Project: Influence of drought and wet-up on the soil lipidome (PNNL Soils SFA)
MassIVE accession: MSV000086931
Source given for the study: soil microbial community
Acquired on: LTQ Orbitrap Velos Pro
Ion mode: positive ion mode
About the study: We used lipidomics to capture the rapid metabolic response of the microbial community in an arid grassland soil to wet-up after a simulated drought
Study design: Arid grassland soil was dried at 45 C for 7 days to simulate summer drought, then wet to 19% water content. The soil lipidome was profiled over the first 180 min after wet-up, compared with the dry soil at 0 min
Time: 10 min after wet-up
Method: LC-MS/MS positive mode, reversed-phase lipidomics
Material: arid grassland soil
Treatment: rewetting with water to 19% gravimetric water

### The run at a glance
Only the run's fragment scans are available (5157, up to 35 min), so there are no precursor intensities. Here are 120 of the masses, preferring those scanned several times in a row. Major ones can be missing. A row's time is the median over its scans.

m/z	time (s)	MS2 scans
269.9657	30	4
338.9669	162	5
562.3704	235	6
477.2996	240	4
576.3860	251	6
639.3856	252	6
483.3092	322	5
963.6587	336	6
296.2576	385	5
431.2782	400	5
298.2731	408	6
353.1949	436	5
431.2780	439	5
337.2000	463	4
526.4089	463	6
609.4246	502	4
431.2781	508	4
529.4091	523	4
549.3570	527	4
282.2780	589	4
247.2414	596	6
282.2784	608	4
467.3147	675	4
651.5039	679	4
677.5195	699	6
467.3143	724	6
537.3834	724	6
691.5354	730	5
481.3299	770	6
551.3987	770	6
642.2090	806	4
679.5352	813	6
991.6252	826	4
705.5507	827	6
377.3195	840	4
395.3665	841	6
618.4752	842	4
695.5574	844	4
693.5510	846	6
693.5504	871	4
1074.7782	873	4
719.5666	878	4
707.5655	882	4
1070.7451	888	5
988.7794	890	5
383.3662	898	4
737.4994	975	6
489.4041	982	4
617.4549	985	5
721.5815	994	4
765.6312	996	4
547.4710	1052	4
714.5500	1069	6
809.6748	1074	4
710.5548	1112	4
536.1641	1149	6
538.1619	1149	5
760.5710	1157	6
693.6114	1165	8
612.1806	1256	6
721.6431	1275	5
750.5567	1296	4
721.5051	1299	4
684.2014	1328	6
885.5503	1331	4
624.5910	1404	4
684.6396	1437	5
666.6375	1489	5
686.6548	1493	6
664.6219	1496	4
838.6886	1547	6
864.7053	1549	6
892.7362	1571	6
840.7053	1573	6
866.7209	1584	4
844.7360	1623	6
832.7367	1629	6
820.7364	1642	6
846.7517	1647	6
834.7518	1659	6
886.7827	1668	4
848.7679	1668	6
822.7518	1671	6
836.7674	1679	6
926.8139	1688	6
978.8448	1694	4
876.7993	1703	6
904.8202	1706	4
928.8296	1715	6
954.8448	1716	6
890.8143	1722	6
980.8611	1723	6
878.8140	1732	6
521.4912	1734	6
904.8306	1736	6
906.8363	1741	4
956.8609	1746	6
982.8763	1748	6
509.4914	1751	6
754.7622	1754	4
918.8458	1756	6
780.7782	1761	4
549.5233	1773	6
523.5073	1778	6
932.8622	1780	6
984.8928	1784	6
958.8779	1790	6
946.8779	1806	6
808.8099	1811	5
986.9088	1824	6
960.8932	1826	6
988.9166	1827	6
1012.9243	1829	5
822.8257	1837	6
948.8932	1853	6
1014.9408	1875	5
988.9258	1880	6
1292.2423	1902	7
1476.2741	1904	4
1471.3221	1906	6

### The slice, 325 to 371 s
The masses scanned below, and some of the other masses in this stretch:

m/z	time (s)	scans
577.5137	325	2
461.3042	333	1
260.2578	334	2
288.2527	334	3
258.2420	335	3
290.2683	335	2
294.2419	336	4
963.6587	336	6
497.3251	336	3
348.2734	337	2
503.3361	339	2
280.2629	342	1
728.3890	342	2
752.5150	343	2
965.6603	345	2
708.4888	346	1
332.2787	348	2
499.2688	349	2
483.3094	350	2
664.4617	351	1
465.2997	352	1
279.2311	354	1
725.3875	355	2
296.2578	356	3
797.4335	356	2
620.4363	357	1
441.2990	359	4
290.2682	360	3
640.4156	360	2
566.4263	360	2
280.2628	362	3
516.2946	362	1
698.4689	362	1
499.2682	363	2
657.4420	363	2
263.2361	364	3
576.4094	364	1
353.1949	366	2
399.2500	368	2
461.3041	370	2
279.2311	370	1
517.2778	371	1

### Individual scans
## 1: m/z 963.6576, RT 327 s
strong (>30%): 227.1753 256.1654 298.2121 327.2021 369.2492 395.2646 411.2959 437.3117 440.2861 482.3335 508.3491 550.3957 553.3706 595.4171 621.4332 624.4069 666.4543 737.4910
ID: Likely formula C24H43N5O5 ([2M+H]+, ion C48H87N10O10+). This ion alone may not settle the call.
Peaks:
  m/z 298.2121 C15H28N3O3+
  m/z 256.1654 C12H22N3O3+
  m/z 227.1753 C12H23N2O2+

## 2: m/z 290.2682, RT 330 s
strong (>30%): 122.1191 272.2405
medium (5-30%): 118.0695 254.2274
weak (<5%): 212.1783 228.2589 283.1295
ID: Ion formula probably C16H36NO3+. Some main peaks are unassigned, so the spectrum may be mixed.

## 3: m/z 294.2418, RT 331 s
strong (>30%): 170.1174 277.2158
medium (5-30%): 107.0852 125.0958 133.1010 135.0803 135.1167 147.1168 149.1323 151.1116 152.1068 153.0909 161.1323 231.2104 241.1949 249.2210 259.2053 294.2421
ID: Ion formula C18H32NO2+; adduct and structure open.
Peaks:
  m/z 294.2421 C18H32NO2+ (precursor)
  m/z 277.2158 C18H29O2+
  m/z 259.2053 C18H27O+
  m/z 249.2210 C17H29O+
  m/z 241.1949 C18H25+
  m/z 231.2104 C17H27+
  m/z 170.1174 C9H16NO2+
  m/z 161.1323 C12H17+
  m/z 153.0909 C9H13O2+
  m/z 152.1068 C9H14NO+
  m/z 151.1116 C10H15O+
  m/z 149.1323 C11H17+
  m/z 147.1168 C11H15+
  m/z 135.1167 C10H15+
  m/z 135.0803 C9H11O+
  m/z 133.1010 C10H13+
  m/z 125.0958 C8H13O+
  m/z 107.0852 C8H11+

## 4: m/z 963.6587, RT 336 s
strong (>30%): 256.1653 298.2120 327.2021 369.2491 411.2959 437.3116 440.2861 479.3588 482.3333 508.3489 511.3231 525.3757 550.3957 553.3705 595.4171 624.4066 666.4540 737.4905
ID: Likely formula C24H43N5O5 ([2M+H]+, ion C48H87N10O10+). This ion alone may not settle the call.
Peaks:
  m/z 298.2120 C15H28N3O3+
  m/z 256.1653 C12H22N3O3+

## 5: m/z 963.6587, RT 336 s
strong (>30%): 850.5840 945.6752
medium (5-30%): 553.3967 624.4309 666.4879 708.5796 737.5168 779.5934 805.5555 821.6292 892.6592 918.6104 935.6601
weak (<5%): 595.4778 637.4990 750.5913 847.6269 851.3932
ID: Likely formula C24H43N5O5 ([2M+H]+, ion C48H87N10O10+). This ion alone may not settle the call.
Peaks:
  m/z 935.6601 C47H87N10O9+
  m/z 918.6104 C47H82N8O10+•
  m/z 892.6592 C46H86N9O8+
  m/z 850.5840 C45H80N5O10+
  m/z 779.5934 C37H79N8O9+

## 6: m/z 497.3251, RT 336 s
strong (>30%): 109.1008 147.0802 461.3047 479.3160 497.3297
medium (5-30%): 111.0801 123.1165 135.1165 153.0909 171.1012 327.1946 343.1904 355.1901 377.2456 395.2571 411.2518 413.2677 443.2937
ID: Ion formula probably C31H45O5+.
Peaks:
  m/z 497.3297 C31H45O5+ (precursor)
  m/z 479.3160 C31H43O4+
  m/z 461.3047 C31H41O3+
  m/z 443.2937 C31H39O2+
  m/z 413.2677 C26H37O4+
  m/z 411.2518 C26H35O4+
  m/z 395.2571 C26H35O3+
  m/z 377.2456 C26H33O2+
  m/z 355.1901 C22H27O4+
  m/z 343.1904 C21H27O4+
  m/z 327.1946 C21H27O3+
  m/z 171.1012 C9H15O3+
  m/z 153.0909 C9H13O2+
  m/z 147.0802 C10H11O+
  m/z 135.1165 C10H15+
  m/z 123.1165 C9H15+
  m/z 111.0801 C7H11O+
  m/z 109.1008 C8H13+

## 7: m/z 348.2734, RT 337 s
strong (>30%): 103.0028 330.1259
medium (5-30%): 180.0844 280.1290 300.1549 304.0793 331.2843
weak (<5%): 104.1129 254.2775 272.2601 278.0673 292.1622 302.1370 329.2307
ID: Ion formula probably C18H38NO5+. A better scan would help confirm this.
Peaks:
  m/z 103.0028 C3H3O4+

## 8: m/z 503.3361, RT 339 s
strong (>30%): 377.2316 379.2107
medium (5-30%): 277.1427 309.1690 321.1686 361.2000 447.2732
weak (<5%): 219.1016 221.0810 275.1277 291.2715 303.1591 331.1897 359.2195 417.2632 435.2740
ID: Likely formula C30H46O6 ([M+H]+, ion C30H47O6+).
Peaks:
  m/z 447.2732 C26H39O6+
  m/z 435.2740 C25H39O6+
  m/z 379.2107 C21H31O6+
  m/z 377.2316 C22H33O5+
  m/z 361.2000 C21H29O5+
  m/z 321.1686 C18H25O5+
  m/z 309.1690 C17H25O5+
  m/z 277.1427 C16H21O4+

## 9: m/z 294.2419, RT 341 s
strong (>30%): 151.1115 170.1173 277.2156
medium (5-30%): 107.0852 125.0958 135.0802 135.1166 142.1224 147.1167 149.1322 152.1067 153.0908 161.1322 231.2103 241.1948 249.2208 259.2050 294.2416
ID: Ion formula C18H32NO2+; adduct and structure open.
Peaks:
  m/z 294.2416 C18H32NO2+ (precursor)
  m/z 277.2156 C18H29O2+
  m/z 259.2050 C18H27O+
  m/z 249.2208 C17H29O+
  m/z 241.1948 C18H25+
  m/z 231.2103 C17H27+
  m/z 170.1173 C9H16NO2+
  m/z 161.1322 C12H17+
  m/z 153.0908 C9H13O2+
  m/z 152.1067 C9H14NO+
  m/z 151.1115 C10H15O+
  m/z 149.1322 C11H17+
  m/z 147.1167 C11H15+
  m/z 142.1224 C8H16NO+
  m/z 135.1166 C10H15+
  m/z 135.0802 C9H11O+
  m/z 125.0958 C8H13O+
  m/z 107.0852 C8H11+

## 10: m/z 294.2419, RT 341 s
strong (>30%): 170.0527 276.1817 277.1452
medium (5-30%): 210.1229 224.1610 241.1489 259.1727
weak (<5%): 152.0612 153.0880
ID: Ion formula C18H32NO2+; adduct and structure open. A better scan would help confirm this. Some main peaks are unassigned, so the spectrum may be mixed.

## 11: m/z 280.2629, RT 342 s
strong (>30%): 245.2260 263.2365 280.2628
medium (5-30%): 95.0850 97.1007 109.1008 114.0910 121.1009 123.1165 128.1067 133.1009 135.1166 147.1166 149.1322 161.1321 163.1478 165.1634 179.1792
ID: Ion formula C18H34NO+; adduct and structure open.
Peaks:
  m/z 280.2628 C18H34NO+ (precursor)
  m/z 263.2365 C18H31O+
  m/z 245.2260 C18H29+
  m/z 179.1792 C13H23+
  m/z 165.1634 C12H21+
  m/z 163.1478 C12H19+
  m/z 149.1322 C11H17+
  m/z 147.1166 C11H15+
  m/z 135.1166 C10H15+
  m/z 133.1009 C10H13+
  m/z 128.1067 C7H14NO+
  m/z 123.1165 C9H15+
  m/z 121.1009 C9H13+
  m/z 114.0910 C6H12NO+
  m/z 109.1008 C8H13+
  m/z 97.1007 C7H13+
  m/z 95.0850 C7H11+

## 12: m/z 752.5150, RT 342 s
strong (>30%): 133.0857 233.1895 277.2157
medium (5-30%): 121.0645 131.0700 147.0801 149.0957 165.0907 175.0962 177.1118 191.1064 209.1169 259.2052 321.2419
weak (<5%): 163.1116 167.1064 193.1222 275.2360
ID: [M+NH4]+ of C38H70O13; a weak lead is CC(C)(C)CC(C)(C)c1ccc(OCCOCCOCCOCCOCCOCCOCCOCCOCCOCCOCCOCCO)cc1 or something close to it.
Structure candidates for C38H70O13 [M+NH4]+, most likely first:
  CC(C)(C)CC(C)(C)c1ccc(OCCOCCOCCOCCOCCOCCOCCOCCOCCOCCOCCOCCO)cc1 0.42
  CCCCCCCCc1ccc(OCCOCCOCCOCCOCCOCCOCCOCCOCCOCCOCCOCCO)cc1 0.17
  other 0.41
Peaks:
  m/z 321.2419 C20H33O3+
  m/z 277.2157 C18H29O2+
  m/z 275.2360 C19H31O+
  m/z 259.2052 C18H27O+
  m/z 233.1895 C16H25O+
  m/z 209.1169 C12H17O3+
  m/z 193.1222 C12H17O2+
  m/z 191.1064 C12H15O2+
  m/z 177.1118 C8H17O4+
  m/z 175.0962 C8H15O4+
  m/z 167.1064 C10H15O2+
  m/z 165.0907 C10H13O2+
  m/z 163.1116 C11H15O+
  m/z 149.0957 C10H13O+
  m/z 147.0801 C10H11O+
  m/z 133.0857 C6H13O3+
  m/z 131.0700 C6H11O3+
  m/z 121.0645 C8H9O+

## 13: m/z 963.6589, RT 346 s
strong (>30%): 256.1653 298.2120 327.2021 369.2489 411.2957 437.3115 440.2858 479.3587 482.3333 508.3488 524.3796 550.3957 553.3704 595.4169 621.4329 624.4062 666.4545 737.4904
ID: Likely formula C24H43N5O5 ([2M+H]+, ion C48H87N10O10+). Likely class: Carboxylic acids and derivatives. This ion alone may not settle the call.
Peaks:
  m/z 298.2120 C15H28N3O3+
  m/z 256.1653 C12H22N3O3+

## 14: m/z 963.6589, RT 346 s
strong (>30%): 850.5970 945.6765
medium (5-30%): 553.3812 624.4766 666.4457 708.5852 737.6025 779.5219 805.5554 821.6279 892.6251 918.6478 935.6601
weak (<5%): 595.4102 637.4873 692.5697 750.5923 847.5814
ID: Likely formula C24H43N5O5 ([2M+H]+, ion C48H87N10O10+). This ion alone may not settle the call.
Peaks:
  m/z 935.6601 C47H87N10O9+
  m/z 850.5970 C44H80N7O9+

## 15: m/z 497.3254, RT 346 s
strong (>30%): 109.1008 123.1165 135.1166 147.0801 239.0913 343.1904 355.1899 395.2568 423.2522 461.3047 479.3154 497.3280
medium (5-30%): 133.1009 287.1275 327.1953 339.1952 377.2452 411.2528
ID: Ion formula C31H45O5+; adduct and structure open.
Peaks:
  m/z 497.3280 C31H45O5+ (precursor)
  m/z 479.3154 C31H43O4+
  m/z 461.3047 C31H41O3+
  m/z 423.2522 C27H35O4+
  m/z 411.2528 C26H35O4+
  m/z 395.2568 C26H35O3+
  m/z 377.2452 C26H33O2+
  m/z 355.1899 C22H27O4+
  m/z 343.1904 C21H27O4+
  m/z 339.1952 C22H27O3+
  m/z 327.1953 C21H27O3+
  m/z 287.1275 C17H19O4+
  m/z 239.0913 C12H15O5+
  m/z 147.0801 C10H11O+
  m/z 135.1166 C10H15+
  m/z 133.1009 C10H13+
  m/z 123.1165 C9H15+
  m/z 109.1008 C8H13+

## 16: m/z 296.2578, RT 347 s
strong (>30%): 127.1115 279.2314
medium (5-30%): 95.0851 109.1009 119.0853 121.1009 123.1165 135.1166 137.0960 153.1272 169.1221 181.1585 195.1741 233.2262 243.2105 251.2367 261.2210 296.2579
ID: Ion formula C18H34NO2+; adduct and structure open.
Peaks:
  m/z 296.2579 C18H34NO2+ (precursor)
  m/z 279.2314 C18H31O2+
  m/z 261.2210 C18H29O+
  m/z 251.2367 C17H31O+
  m/z 243.2105 C18H27+
  m/z 233.2262 C17H29+
  m/z 195.1741 C13H23O+
  m/z 181.1585 C12H21O+
  m/z 169.1221 C10H17O2+
  m/z 153.1272 C10H17O+
  m/z 137.0960 C9H13O+
  m/z 135.1166 C10H15+
  m/z 127.1115 C8H15O+
  m/z 123.1165 C9H15+
  m/z 121.1009 C9H13+
  m/z 119.0853 C9H11+
  m/z 109.1009 C8H13+
  m/z 95.0851 C7H11+

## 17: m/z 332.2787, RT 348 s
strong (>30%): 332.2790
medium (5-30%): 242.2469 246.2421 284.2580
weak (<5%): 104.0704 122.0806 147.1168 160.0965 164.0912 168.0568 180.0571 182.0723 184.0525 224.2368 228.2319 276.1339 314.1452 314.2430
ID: Ion formula C18H38NO4+; adduct and structure open.
Peaks:
  m/z 332.2790 C18H38NO4+ (precursor)
  m/z 284.2580 C17H34NO2+
  m/z 246.2421 C14H32NO2+
  m/z 242.2469 C15H32NO+
  m/z 228.2319 C14H30NO+
  m/z 224.2368 C15H30N+
  m/z 164.0912 C6H14NO4+
  m/z 160.0965 C7H14NO3+
  m/z 147.1168 C11H15+
  m/z 122.0806 C4H12NO3+
  m/z 104.0704 C4H10NO2+

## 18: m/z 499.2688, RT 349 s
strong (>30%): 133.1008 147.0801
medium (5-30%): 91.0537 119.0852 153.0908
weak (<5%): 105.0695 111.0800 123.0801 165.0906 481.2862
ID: Ion formula probably C29H39O7+.
Peaks:
  m/z 153.0908 C9H13O2+
  m/z 147.0801 C10H11O+
  m/z 133.1008 C10H13+
  m/z 119.0852 C9H11+
  m/z 91.0537 C7H7+

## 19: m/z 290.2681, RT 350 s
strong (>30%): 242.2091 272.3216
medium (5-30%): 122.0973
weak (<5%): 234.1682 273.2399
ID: Ion formula probably C16H36NO3+. A better scan would help confirm this.

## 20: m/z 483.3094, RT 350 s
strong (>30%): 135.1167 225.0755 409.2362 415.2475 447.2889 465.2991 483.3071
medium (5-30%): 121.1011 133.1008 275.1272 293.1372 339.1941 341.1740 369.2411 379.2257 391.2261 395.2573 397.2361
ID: Ion formula C30H43O5+; adduct and structure open.
Peaks:
  m/z 483.3071 C30H43O5+ (precursor)
  m/z 465.2991 C30H41O4+
  m/z 447.2889 C30H39O3+
  m/z 415.2475 C25H35O5+
  m/z 409.2362 C26H33O4+
  m/z 397.2361 C25H33O4+
  m/z 395.2573 C26H35O3+
  m/z 379.2257 C25H31O3+
  m/z 369.2411 C24H33O3+
  m/z 341.1740 C21H25O4+
  m/z 339.1941 C22H27O3+
  m/z 293.1372 C16H21O5+
  m/z 275.1272 C16H19O4+
  m/z 225.0755 C11H13O5+
  m/z 135.1167 C10H15+
  m/z 133.1008 C10H13+
  m/z 121.1011 C9H13+

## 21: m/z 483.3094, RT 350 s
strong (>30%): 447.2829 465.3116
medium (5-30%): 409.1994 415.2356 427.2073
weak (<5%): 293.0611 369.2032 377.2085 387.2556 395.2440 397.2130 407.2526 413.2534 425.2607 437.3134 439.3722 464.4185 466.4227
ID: Ion formula C30H43O5+; adduct and structure open. A better scan would help confirm this. Some main peaks are unassigned, so the spectrum may be mixed.

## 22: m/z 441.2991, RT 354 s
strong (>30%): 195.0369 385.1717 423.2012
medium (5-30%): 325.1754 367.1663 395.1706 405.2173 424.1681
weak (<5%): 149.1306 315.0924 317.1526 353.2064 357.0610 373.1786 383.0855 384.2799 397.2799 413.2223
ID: Ion formula C28H41O4+; adduct and structure open. A better scan would help confirm this. Some main peaks are unassigned, so the spectrum may be mixed.

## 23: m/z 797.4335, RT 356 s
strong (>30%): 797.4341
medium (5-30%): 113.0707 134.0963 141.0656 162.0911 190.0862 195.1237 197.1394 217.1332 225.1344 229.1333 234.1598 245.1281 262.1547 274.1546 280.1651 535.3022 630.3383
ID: Fragments with one fitting formula: 141.0656 C6H9N2O2+, 134.0963 C9H12N+, 113.0707 C5H9N2O+. No formula scored well. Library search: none.

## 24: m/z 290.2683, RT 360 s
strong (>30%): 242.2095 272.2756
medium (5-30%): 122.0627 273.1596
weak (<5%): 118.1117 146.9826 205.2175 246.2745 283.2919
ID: Ion formula probably C16H36NO3+. A better scan would help confirm this.

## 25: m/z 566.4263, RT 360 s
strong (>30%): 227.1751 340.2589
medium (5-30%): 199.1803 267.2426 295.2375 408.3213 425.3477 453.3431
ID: Likely formula C30H55N5O5 ([M+H]+, ion C30H56N5O5+).
Structure candidates for C30H55N5O5 [M+H]+, most likely first:
  CC(C)CC1NC(=O)C(CC(C)C)NC(=O)C(CC(C)C)NC(=O)C(CC(C)C)NC(=O)C(CC(C)C)NC1=O 0.19
  Viscumamide, CCC(C)C1NC(=O)C(CC(C)C)NC(=O)C(C(C)CC)NC(=O)C(CC(C)C)NC(=O)C(CC(C)C)NC1=O 0.13
  Clavatustide C, CCC(C)C1NC(=O)C(CC(C)C)NC(=O)C(CC(C)C)NC(=O)C(CC(C)C)NC(=O)C(C(C)CC)NC1=O 0.07
  Cyclo-(L-Ile-Leu-Leu-Leu-Leu), CCC(C)C1NC(=O)C(CC(C)C)NC(=O)C(CC(C)C)NC(=O)C(CC(C)C)NC(=O)C(CC(C)C)NC1=O 0.07
  other 0.54
Peaks:
  m/z 453.3431 C24H45N4O4+
  m/z 425.3477 C23H45N4O3+
  m/z 408.3213 C23H42N3O3+
  m/z 340.2589 C18H34N3O3+
  m/z 295.2375 C17H31N2O2+
  m/z 267.2426 C16H31N2O+
  m/z 227.1751 C12H23N2O2+
  m/z 199.1803 C11H23N2O+

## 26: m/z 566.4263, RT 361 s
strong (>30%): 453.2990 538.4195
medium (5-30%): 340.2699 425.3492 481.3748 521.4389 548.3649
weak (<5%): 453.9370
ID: Ion formula C30H56N5O5+; adduct and structure open. A better scan would help confirm this.

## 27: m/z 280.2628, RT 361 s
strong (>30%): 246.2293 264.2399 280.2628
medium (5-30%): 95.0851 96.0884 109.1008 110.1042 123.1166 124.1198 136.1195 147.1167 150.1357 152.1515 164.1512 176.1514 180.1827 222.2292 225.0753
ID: Ion formula C18H34NO+; adduct and structure open. A better scan would help confirm this. Some main peaks are unassigned, so the spectrum may be mixed.

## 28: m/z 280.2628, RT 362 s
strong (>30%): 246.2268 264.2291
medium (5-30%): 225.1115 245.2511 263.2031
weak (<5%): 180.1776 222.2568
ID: Ion formula C18H34NO+; adduct and structure open. A better scan would help confirm this. Some main peaks are unassigned, so the spectrum may be mixed.

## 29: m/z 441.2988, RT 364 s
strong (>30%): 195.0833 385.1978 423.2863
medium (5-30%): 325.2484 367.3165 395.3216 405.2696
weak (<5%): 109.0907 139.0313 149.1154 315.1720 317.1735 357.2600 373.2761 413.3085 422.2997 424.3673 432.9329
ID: Ion formula probably C28H41O4+. Some main peaks are unassigned, so the spectrum may be mixed.

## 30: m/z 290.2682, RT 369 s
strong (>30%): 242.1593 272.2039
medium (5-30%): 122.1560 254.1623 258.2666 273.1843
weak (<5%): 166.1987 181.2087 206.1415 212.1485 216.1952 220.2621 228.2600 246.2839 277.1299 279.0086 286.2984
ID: Ion formula probably C16H36NO3+. A better scan would help confirm this. Some main peaks are unassigned, so the spectrum may be mixed.

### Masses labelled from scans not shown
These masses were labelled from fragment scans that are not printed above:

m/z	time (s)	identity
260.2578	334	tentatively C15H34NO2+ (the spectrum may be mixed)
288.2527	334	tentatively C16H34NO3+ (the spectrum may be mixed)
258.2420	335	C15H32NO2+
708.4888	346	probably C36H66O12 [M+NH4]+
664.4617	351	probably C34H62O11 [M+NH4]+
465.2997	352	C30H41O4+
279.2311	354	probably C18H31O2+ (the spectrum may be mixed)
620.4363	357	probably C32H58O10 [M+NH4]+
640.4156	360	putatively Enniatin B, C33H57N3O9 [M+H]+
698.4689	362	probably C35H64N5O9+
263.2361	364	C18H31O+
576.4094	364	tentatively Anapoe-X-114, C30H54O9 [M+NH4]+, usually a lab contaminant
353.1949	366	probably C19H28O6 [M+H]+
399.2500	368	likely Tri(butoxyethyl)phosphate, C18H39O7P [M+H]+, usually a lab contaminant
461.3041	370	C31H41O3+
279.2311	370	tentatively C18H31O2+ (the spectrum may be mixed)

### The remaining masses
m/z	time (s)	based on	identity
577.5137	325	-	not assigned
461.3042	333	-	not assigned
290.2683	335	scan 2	tentatively C16H36NO3+ (the spectrum may be mixed)
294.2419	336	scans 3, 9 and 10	C18H32NO2+
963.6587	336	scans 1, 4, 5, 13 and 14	probably C24H43N5O5 [2M+H]+
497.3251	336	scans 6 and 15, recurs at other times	tentatively C31H45O5+ (perhaps background, or a peak's tail)
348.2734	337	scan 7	tentatively C18H38NO5+
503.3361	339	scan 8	probably C30H46O6 [M+H]+
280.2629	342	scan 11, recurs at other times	C18H34NO+ (perhaps background, or a peak's tail)
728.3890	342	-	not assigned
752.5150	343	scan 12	tentatively CC(C)(C)CC(C)(C)c1ccc(OCCOCCOCCOCCOCCOCCOCCOCCOCCOCCOCCOCCO)cc1 or an isomer, C38H70O13 [M+NH4]+, usually a lab contaminant
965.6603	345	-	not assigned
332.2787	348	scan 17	C18H38NO4+
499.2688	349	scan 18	tentatively C29H39O7+
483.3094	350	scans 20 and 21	C30H43O5+
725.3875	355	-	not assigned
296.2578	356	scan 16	C18H34NO2+
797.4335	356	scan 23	not assigned
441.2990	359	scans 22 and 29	probably C28H41O4+ (the spectrum may be mixed)
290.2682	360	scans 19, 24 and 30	tentatively C16H36NO3+
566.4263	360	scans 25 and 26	probably C30H55N5O5 [M+H]+
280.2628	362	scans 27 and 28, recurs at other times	probably C18H34NO+ (the spectrum may be mixed) (perhaps background, or a peak's tail)
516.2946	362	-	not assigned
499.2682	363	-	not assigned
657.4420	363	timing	probably [M+NH4]+ of the molecule that gives 640.4156 (putatively Enniatin B)
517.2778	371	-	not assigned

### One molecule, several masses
- At 360 s, 2 masses probably come from one molecule, putatively Enniatin B (C33H57N3O9): 640.4156 [M+H]+ and 657.4420 [M+NH4]+.